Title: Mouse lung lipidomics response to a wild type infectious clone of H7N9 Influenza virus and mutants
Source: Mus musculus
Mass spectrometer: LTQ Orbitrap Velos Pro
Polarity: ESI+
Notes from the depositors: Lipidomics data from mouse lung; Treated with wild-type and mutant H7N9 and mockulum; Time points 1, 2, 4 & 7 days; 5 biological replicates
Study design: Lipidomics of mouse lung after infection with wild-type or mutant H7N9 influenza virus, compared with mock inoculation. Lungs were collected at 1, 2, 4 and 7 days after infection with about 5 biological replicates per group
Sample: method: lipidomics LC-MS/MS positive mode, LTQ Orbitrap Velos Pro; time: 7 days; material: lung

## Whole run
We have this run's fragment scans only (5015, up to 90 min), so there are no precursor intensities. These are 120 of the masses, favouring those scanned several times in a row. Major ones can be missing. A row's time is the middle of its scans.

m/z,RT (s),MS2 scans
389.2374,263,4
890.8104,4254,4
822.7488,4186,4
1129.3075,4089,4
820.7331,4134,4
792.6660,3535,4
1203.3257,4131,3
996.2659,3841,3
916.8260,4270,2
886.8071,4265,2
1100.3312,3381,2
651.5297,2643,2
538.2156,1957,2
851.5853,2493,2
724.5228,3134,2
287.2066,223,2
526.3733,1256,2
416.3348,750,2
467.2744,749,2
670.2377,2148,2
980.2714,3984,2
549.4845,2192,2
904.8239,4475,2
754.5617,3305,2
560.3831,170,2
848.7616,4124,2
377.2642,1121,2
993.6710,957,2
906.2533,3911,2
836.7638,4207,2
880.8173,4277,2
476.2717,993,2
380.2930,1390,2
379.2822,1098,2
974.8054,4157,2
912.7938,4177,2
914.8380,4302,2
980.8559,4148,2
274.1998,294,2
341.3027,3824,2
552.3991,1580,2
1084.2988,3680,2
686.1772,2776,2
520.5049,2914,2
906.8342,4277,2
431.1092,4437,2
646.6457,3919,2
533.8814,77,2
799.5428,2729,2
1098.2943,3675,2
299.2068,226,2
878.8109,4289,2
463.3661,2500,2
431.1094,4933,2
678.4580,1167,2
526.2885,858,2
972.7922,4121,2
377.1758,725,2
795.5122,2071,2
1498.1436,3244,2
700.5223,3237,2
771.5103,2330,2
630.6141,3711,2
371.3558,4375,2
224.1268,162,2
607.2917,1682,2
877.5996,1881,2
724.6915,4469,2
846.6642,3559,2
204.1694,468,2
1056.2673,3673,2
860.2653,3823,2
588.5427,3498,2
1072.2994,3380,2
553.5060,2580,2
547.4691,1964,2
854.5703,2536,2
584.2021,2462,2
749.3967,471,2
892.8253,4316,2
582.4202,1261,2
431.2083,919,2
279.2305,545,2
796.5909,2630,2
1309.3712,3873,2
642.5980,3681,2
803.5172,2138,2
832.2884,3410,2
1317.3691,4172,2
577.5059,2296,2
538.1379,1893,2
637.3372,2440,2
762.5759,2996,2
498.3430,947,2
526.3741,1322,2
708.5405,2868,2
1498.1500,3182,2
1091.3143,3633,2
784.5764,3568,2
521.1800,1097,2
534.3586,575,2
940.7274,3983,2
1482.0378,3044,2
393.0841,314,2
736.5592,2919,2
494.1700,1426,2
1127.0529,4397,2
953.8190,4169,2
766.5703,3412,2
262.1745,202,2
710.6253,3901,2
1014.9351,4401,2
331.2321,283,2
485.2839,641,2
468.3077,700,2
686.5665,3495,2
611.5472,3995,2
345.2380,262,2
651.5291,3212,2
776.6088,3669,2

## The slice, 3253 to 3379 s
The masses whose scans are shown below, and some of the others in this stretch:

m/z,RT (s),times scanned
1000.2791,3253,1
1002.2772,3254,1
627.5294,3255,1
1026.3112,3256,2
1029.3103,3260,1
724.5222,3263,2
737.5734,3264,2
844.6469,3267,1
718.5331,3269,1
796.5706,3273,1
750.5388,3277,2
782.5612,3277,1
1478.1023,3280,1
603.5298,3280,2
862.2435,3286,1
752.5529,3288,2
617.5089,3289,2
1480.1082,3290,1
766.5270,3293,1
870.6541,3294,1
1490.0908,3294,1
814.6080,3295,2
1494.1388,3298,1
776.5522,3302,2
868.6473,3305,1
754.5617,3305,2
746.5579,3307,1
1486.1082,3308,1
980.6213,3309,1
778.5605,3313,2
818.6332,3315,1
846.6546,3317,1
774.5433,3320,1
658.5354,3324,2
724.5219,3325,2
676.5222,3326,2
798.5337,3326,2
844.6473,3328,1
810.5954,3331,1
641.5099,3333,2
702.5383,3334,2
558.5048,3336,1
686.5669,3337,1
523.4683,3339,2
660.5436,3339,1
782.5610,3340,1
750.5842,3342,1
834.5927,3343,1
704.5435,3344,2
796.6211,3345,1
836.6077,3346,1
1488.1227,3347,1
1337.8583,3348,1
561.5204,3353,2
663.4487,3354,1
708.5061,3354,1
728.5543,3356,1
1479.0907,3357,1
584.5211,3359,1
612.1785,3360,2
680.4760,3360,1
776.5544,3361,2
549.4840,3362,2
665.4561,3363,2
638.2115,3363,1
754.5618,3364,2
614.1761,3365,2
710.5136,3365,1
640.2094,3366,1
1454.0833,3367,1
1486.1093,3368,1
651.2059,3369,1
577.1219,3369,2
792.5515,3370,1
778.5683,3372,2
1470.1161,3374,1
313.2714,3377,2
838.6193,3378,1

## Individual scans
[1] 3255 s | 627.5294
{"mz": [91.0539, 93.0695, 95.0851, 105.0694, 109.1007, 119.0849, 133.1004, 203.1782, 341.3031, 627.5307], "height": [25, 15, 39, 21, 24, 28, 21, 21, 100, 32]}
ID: C41H71O4+; most likely C41H72O5 as [M+H-H2O]+. No structure assigned. Confidence 0.95. Class: Glycerolipids.
Peaks: 627.5307 C41H71O4+ precursor; 341.3031 C21H41O3+; 203.1782 C15H23+; 133.1004 C10H13+; 119.0849 C9H11+; 109.1007 C8H13+; 105.0694 C8H9+; 95.0851 C7H11+; 93.0695 C7H9+; 91.0539 C7H7+

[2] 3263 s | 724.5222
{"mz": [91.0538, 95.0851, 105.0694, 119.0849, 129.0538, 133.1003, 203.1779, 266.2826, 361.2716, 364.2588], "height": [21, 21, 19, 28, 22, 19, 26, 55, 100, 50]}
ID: Ion formula C41H75NO7P+; adduct and structure open. Confidence 1.00. Class: Glycerophospholipids.
Peaks: 364.2588 C18H39NO4P+; 361.2716 C23H37O3+; 266.2826 C18H36N+; 203.1779 C15H23+; 133.1003 C10H13+; 129.0538 C6H9O3+; 119.0849 C9H11+; 105.0694 C8H9+; 95.0851 C7H11+; 91.0538 C7H7+

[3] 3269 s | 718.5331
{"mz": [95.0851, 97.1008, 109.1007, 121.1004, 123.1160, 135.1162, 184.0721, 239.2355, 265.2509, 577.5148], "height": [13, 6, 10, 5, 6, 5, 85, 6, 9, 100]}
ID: Ion formula C39H77NO8P+; adduct and structure open. Confidence 1.00. Class: Glycerophospholipids.
Peaks: 577.5148 C37H69O4+ (loss of C2H8NO4P); 265.2509 C18H33O+; 239.2355 C16H31O+; 184.0721 C5H15NO4P+; 135.1162 C10H15+; 123.1160 C9H15+; 121.1004 C9H13+; 109.1007 C8H13+; 97.1008 C7H13+; 95.0851 C7H11+

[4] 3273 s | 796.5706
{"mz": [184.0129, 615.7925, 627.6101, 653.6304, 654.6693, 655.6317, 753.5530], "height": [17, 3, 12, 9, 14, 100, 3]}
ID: Ion formula probably C45H81NO8P+. What was isolated is the M+2 isotope of that ion.

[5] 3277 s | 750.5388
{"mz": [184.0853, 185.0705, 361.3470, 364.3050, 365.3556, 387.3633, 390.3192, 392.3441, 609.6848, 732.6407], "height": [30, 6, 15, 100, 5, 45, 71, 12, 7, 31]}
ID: Ion formula probably C43H77NO7P+. A better scan would help confirm this.

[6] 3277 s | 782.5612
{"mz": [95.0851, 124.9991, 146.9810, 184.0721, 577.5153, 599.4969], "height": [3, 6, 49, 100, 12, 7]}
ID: Ion formula C42H82NNaO8P+; adduct and structure open. Confidence 0.97. Class: Glycerophospholipids.
Peaks: 599.4969 C37H68NaO4+ (loss of C5H14NO4P); 146.9810 C2H5NaO4P+

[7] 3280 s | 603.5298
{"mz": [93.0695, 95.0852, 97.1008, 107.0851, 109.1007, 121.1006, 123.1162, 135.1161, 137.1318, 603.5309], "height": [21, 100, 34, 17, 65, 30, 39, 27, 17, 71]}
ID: C39H71O4+; most likely C39H72O5 as [M+H-H2O]+. No structure assigned. Confidence 0.92. Class: Glycerolipids.
Peaks: 603.5309 C39H71O4+ precursor; 137.1318 C10H17+; 135.1161 C10H15+; 123.1162 C9H15+; 121.1006 C9H13+; 109.1007 C8H13+; 107.0851 C8H11+; 97.1008 C7H13+; 95.0852 C7H11+; 93.0695 C7H9+

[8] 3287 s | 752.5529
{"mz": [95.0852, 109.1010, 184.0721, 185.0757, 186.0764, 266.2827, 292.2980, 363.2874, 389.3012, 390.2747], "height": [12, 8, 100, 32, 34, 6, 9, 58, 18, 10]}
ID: Ion formula C43H79NO7P+; adduct and structure open. Confidence 0.97. Class: Glycerophospholipids.
Peaks: 390.2747 C20H41NO4P+; 363.2874 C23H39O3+; 292.2980 C20H38N+; 266.2827 C18H36N+; 184.0721 C5H15NO4P+; 109.1010 C8H13+; 95.0852 C7H11+

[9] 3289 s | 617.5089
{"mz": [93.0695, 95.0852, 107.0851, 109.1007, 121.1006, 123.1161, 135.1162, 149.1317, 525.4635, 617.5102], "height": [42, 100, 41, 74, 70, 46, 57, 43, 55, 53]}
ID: Ion formula probably C39H69O5+. Confidence 0.70.
Peaks: 617.5102 C39H69O5+ precursor; 525.4635 C36H61O2+ (loss of C3H8O3); 149.1317 C11H17+; 135.1162 C10H15+; 123.1161 C9H15+; 121.1006 C9H13+; 109.1007 C8H13+; 107.0851 C8H11+; 95.0852 C7H11+; 93.0695 C7H9+

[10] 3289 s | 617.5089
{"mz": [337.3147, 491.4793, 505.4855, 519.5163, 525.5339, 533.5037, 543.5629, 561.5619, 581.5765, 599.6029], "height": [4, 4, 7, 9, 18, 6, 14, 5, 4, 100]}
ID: Ion formula probably C39H69O5+. Much of the strong signal is not assigned to this ion.

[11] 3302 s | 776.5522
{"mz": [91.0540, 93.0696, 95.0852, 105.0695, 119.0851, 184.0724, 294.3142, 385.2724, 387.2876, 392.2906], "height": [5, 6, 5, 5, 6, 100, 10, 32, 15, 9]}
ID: Ion formula C45H79NO7P+; adduct and structure open. Confidence 0.99.
Peaks: 392.2906 C20H43NO4P+; 387.2876 C25H39O3+; 385.2724 C25H37O3+; 294.3142 C20H40N+; 184.0724 C5H15NO4P+; 119.0851 C9H11+; 105.0695 C8H9+; 95.0852 C7H11+; 93.0696 C7H9+; 91.0540 C7H7+

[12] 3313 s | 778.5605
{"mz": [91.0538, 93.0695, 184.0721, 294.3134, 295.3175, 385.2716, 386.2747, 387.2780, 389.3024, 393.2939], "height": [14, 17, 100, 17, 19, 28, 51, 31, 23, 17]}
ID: Small ions: 93.0695 C7H9+, 91.0538 C7H7+.

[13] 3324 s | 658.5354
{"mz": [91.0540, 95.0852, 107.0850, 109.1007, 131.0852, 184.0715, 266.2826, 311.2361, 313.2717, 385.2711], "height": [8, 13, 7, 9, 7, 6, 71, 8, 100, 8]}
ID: Ion formula C41H72NO5+; adduct and structure open. Confidence 1.00.
Peaks: 385.2711 C25H37O3+; 313.2717 C19H37O3+; 311.2361 C22H31O+; 266.2826 C18H36N+; 131.0852 C10H11+; 109.1007 C8H13+; 107.0850 C8H11+; 95.0852 C7H11+; 91.0540 C7H7+

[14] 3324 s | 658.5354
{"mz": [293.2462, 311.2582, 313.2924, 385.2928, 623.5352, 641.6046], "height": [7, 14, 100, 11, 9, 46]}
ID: Ion formula C41H72NO5+; adduct and structure open. A better scan would help confirm this. Much of the strong signal is not assigned to this ion.

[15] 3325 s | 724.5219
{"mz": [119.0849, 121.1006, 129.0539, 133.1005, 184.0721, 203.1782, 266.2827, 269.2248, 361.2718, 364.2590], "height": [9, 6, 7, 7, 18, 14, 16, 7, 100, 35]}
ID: Ion formula C41H75NO7P+; adduct and structure open. Confidence 1.00. Class: Glycerophospholipids.
Peaks: 364.2590 C18H39NO4P+; 361.2718 C23H37O3+; 269.2248 C20H29+; 266.2827 C18H36N+; 203.1782 C15H23+; 184.0721 C5H15NO4P+; 133.1005 C10H13+; 129.0539 C6H9O3+; 121.1006 C9H13+; 119.0849 C9H11+

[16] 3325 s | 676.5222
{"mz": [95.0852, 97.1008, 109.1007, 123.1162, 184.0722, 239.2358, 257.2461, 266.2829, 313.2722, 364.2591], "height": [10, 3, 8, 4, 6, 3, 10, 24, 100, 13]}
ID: C37H75NO7P+; most likely C37H74NO7P as [M+H]+. No structure assigned. Confidence 0.97.
Peaks: 364.2591 C18H39NO4P+; 313.2722 C19H37O3+; 266.2829 C18H36N+; 257.2461 C16H33O2+; 184.0722 C5H15NO4P+; 109.1007 C8H13+; 95.0852 C7H11+

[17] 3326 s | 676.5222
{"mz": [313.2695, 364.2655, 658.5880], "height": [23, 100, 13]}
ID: Ion formula C37H75NO7P+; adduct and structure open. A better scan would help confirm this.

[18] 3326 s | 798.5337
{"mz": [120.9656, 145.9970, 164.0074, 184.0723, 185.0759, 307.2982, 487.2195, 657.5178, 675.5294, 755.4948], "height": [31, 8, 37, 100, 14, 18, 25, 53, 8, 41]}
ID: Ion formula C45H78NNaO7P+; adduct and structure open. Confidence 0.92.
Peaks: 755.4948 C43H73NaO7P+ (loss of C2H5N); 657.5178 C43H70NaO3+ (loss of C2H8NO4P); 487.2195 C25H37NaO6P+; 307.2982 C21H39O+; 164.0074 C2H8NNaO4P+; 145.9970 C2H6NNaO3P+

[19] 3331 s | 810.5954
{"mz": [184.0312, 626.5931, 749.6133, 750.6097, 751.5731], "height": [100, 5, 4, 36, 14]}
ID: Ion formula probably C46H85NO8P+. A better scan would help confirm this.

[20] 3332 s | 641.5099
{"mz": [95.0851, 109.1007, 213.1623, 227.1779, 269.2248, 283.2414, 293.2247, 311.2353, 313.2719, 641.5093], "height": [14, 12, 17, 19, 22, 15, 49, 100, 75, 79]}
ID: Ion formula probably C41H69O5+.
Peaks: 641.5093 C41H69O5+ precursor; 313.2719 C19H37O3+; 311.2353 C22H31O+; 293.2247 C22H29+; 283.2414 C21H31+; 269.2248 C20H29+; 227.1779 C17H23+; 213.1623 C16H21+; 109.1007 C8H13+; 95.0851 C7H11+

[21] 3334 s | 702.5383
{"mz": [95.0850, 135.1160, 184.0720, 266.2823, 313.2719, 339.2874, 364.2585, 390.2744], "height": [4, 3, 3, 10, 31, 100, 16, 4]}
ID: C39H77NO7P+; most likely C39H76NO7P as [M+H]+. No structure assigned. Confidence 0.97. Class: Glycerophospholipids.
Peaks: 390.2744 C20H41NO4P+; 364.2585 C18H39NO4P+; 339.2874 C21H39O3+; 313.2719 C19H37O3+; 266.2823 C18H36N+

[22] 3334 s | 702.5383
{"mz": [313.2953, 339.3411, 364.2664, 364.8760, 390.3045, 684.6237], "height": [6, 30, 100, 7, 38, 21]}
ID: Ion formula probably C39H77NO7P+.

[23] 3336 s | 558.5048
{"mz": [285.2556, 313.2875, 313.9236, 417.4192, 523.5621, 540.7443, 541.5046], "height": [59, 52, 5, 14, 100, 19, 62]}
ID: Ion formula probably C33H68NO5+. A better scan would help confirm this. Much of the strong signal is not assigned to this ion.

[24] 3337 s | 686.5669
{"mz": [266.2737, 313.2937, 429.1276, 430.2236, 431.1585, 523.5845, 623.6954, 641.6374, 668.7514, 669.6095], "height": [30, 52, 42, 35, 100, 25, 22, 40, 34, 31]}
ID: Ion formula probably C43H76NO5+. A better scan would help confirm this. Much of the strong signal is not assigned to this ion.

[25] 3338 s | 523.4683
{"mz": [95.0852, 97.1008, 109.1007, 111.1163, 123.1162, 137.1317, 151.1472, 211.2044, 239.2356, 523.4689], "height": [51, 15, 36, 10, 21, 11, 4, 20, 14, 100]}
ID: Ion formula C33H63O4+; adduct and structure open. Confidence 0.96. Class: Glycerolipids.
Peaks: 523.4689 C33H63O4+ precursor; 239.2356 C16H31O+; 211.2044 C14H27O+; 151.1472 C11H19+; 137.1317 C10H17+; 123.1162 C9H15+; 111.1163 C8H15+; 109.1007 C8H13+; 97.1008 C7H13+; 95.0852 C7H11+

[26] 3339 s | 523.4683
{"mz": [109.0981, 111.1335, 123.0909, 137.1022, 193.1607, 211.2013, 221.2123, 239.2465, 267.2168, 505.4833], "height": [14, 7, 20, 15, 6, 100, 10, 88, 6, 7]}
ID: Ion formula C33H63O4+; adduct and structure open. A better scan would help confirm this.

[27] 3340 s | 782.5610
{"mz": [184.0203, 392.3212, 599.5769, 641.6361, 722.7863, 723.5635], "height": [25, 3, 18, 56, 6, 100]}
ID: [M+Na]+ of PC 34:1, C42H82NO8P. A better scan would help confirm this. Confidence 0.90.
Peaks: 723.5635 C41H81NaO6P+ (loss of CHNO2); 184.0203 C5H7NNaO5+

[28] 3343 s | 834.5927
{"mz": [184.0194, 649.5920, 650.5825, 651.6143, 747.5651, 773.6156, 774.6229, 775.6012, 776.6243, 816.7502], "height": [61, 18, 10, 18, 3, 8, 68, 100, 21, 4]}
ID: Ion formula probably C48H85NO8P+.

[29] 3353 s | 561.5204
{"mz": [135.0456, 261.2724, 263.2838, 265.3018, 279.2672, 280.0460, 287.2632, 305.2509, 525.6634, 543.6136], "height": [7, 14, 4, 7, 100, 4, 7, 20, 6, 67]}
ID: Ion formula probably C37H69O3+.

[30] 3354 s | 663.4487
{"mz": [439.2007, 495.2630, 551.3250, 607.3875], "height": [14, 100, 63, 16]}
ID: Likely Tris(2,4-di-tert-butylphenyl)phosphate, CC(C)(C)c1ccc(OP(=O)(Oc2ccc(C(C)(C)C)cc2C(C)(C)C)Oc2ccc(C(C)(C)C)cc2C(C)(C)C)c(C(C)(C)C)c1 (C42H63O4P, [M+H]+). Confidence 0.80. Class: Organic phosphoric acids and derivatives.
Possible structures for C42H63O4P [M+H]+ (probability): 0.80 Tris(2,4-di-tert-butylphenyl)phosphate, CC(C)(C)c1ccc(OP(=O)(Oc2ccc(C(C)(C)C)cc2C(C)(C)C)Oc2ccc(C(C)(C)C)cc2C(C)(C)C)c(C(C)(C)C)c1; 0.04 tris(3,5-ditert-butylphenyl) phosphate, CC(C)(C)c1cc(OP(=O)(Oc2cc(C(C)(C)C)cc(C(C)(C)C)c2)Oc2cc(C(C)(C)C)cc(C(C)(C)C)c2)cc(C(C)(C)C)c1; 0.16 something else
Peaks: 607.3875 C38H56O4P+ (loss of C4H8); 551.3250 C34H48O4P+ (loss of C8H16); 495.2630 C30H40O4P+ (loss of C12H24); 439.2007 C26H32O4P+

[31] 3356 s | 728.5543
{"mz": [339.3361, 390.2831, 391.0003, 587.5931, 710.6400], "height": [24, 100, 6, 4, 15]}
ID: Ion formula probably C41H79NO7P+.

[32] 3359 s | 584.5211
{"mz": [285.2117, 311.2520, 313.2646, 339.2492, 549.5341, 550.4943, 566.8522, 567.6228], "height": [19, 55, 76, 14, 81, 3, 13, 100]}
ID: Ion formula probably C35H70NO5+. Much of the strong signal is not assigned to this ion.

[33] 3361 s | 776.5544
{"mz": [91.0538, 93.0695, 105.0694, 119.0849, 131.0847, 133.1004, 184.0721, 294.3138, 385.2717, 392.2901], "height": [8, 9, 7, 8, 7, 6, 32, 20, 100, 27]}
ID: Ion formula C45H79NO7P+; adduct and structure open. Confidence 1.00. Class: Glycerophospholipids.
Peaks: 392.2901 C20H43NO4P+; 385.2717 C25H37O3+; 294.3138 C20H40N+; 184.0721 C5H15NO4P+; 133.1004 C10H13+; 131.0847 C10H11+; 119.0849 C9H11+; 105.0694 C8H9+; 93.0695 C7H9+; 91.0538 C7H7+

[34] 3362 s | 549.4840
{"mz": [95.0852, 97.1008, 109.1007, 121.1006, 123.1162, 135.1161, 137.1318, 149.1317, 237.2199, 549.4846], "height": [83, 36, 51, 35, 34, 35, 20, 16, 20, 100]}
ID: Ion formula C35H65O4+; adduct and structure open. Confidence 0.99. Class: Glycerolipids.
Peaks: 549.4846 C35H65O4+ precursor; 237.2199 C16H29O+; 149.1317 C11H17+; 137.1318 C10H17+; 135.1161 C10H15+; 123.1162 C9H15+; 121.1006 C9H13+; 109.1007 C8H13+; 97.1008 C7H13+; 95.0852 C7H11+

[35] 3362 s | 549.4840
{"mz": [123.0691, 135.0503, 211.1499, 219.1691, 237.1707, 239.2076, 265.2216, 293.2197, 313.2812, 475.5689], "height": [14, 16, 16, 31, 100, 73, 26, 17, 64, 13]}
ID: Ion formula C35H65O4+; adduct and structure open. A better scan would help confirm this.

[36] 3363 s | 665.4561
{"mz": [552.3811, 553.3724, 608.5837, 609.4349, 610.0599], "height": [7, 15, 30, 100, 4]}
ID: Ion formula probably C42H64O4P+. What was isolated is the M+2 isotope of that ion.

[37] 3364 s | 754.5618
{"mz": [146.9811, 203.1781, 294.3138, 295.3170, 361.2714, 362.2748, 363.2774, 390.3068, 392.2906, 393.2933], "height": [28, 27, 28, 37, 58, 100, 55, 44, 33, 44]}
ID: No annotation.

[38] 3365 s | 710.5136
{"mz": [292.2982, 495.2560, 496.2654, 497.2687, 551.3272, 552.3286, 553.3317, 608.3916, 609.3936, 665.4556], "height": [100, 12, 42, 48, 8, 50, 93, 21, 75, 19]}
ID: Formula candidates: C38H73NNaO9+, score 0.13. Neutral losses: C2H7N to 665.4556.

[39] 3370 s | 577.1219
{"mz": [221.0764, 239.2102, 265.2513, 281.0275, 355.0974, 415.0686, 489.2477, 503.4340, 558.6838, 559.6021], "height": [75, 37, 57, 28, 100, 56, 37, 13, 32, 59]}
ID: Reads as siloxane background ion. A better scan would help confirm this. Confidence 0.93.

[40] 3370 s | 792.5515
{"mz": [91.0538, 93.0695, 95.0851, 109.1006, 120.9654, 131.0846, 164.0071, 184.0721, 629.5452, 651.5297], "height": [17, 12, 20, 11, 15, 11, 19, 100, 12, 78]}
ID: The ion is best explained as C45H79NO8P+.
Peaks: 629.5452 C41H73O4+ (loss of C4H6NO4P); 184.0721 C5H15NO4P+; 131.0846 C10H11+; 109.1006 C8H13+; 95.0851 C7H11+; 93.0695 C7H9+; 91.0538 C7H7+

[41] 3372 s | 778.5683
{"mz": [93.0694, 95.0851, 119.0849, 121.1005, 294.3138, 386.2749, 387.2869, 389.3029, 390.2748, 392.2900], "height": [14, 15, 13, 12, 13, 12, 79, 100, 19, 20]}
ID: Ion formula C45H81NO7P+; adduct and structure open. Confidence 1.00. Class: Glycerophospholipids.
Peaks: 392.2900 C20H43NO4P+; 390.2748 C20H41NO4P+; 389.3029 C25H41O3+; 387.2869 C25H39O3+; 294.3138 C20H40N+; 121.1005 C9H13+; 119.0849 C9H11+; 95.0851 C7H11+; 93.0694 C7H9+

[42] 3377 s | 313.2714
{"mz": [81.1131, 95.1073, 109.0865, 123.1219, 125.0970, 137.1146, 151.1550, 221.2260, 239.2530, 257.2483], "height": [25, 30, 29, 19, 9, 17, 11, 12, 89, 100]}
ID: Ion formula probably C19H37O3+. Much of the strong signal is not assigned to this ion.

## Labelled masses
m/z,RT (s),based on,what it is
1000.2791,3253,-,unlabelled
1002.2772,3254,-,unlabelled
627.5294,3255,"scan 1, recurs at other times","probably C41H72O5 [M+H-H2O]+ (perhaps background, or a peak's tail)"
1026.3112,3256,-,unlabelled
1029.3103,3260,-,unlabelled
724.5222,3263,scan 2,C41H75NO7P+
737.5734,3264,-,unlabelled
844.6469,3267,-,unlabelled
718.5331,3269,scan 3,C39H77NO8P+
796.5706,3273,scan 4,perhaps an isotope peak of C45H81NO8P+
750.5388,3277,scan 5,tentatively C43H77NO7P+
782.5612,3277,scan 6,C42H82NNaO8P+
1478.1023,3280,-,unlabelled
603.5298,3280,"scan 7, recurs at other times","probably C39H72O5 [M+H-H2O]+ (perhaps background, or a peak's tail)"
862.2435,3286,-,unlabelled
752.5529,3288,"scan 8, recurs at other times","C43H79NO7P+ (perhaps background, or a peak's tail)"
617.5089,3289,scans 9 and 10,tentatively C39H69O5+
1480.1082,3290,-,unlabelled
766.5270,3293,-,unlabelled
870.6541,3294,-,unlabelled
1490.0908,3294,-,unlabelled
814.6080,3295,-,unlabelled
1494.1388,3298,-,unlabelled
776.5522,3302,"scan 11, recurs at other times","C45H79NO7P+ (perhaps background, or a peak's tail)"
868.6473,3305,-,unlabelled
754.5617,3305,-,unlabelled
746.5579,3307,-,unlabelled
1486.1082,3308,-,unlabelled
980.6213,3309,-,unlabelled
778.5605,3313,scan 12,unlabelled
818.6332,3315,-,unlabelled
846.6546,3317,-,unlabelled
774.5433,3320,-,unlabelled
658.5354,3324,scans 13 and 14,C41H72NO5+
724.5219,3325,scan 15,C41H75NO7P+
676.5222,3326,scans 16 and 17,probably C37H74NO7P [M+H]+
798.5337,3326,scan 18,C45H78NNaO7P+
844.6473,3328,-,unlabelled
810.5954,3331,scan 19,tentatively C46H85NO8P+
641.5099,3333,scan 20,tentatively C41H69O5+
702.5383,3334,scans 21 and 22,probably C39H76NO7P [M+H]+
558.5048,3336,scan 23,tentatively C33H68NO5+ (the spectrum may be mixed)
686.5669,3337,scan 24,tentatively C43H76NO5+ (the spectrum may be mixed)
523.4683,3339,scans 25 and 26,C33H63O4+
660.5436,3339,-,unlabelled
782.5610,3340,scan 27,"likely PC 34:1, C42H82NO8P [M+Na]+"
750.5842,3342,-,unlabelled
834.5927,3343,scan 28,tentatively C48H85NO8P+
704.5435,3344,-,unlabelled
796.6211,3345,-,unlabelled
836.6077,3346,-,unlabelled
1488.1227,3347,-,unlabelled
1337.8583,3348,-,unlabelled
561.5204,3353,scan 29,tentatively C37H69O3+
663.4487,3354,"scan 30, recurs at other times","likely Tris(2,4-di-tert-butylphenyl)phosphate, C42H63O4P [M+H]+, usually a lab contaminant (perhaps background, or a peak's tail)"
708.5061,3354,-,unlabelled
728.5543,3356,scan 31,tentatively C41H79NO7P+
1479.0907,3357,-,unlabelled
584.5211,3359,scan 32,tentatively C35H70NO5+ (the spectrum may be mixed)
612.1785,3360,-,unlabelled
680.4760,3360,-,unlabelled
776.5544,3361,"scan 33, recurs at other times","C45H79NO7P+ (perhaps background, or a peak's tail)"
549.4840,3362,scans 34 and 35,C35H65O4+
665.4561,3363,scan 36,perhaps an isotope peak of C42H64O4P+
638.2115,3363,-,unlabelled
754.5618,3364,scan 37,unlabelled
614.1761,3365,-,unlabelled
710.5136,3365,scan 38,unlabelled
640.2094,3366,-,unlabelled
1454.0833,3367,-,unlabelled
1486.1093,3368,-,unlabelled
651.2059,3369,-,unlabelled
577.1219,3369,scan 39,probably a siloxane background ion
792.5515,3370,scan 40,C45H79NO8P+
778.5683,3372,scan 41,C45H81NO7P+
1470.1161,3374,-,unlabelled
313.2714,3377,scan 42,tentatively C19H37O3+ (the spectrum may be mixed)
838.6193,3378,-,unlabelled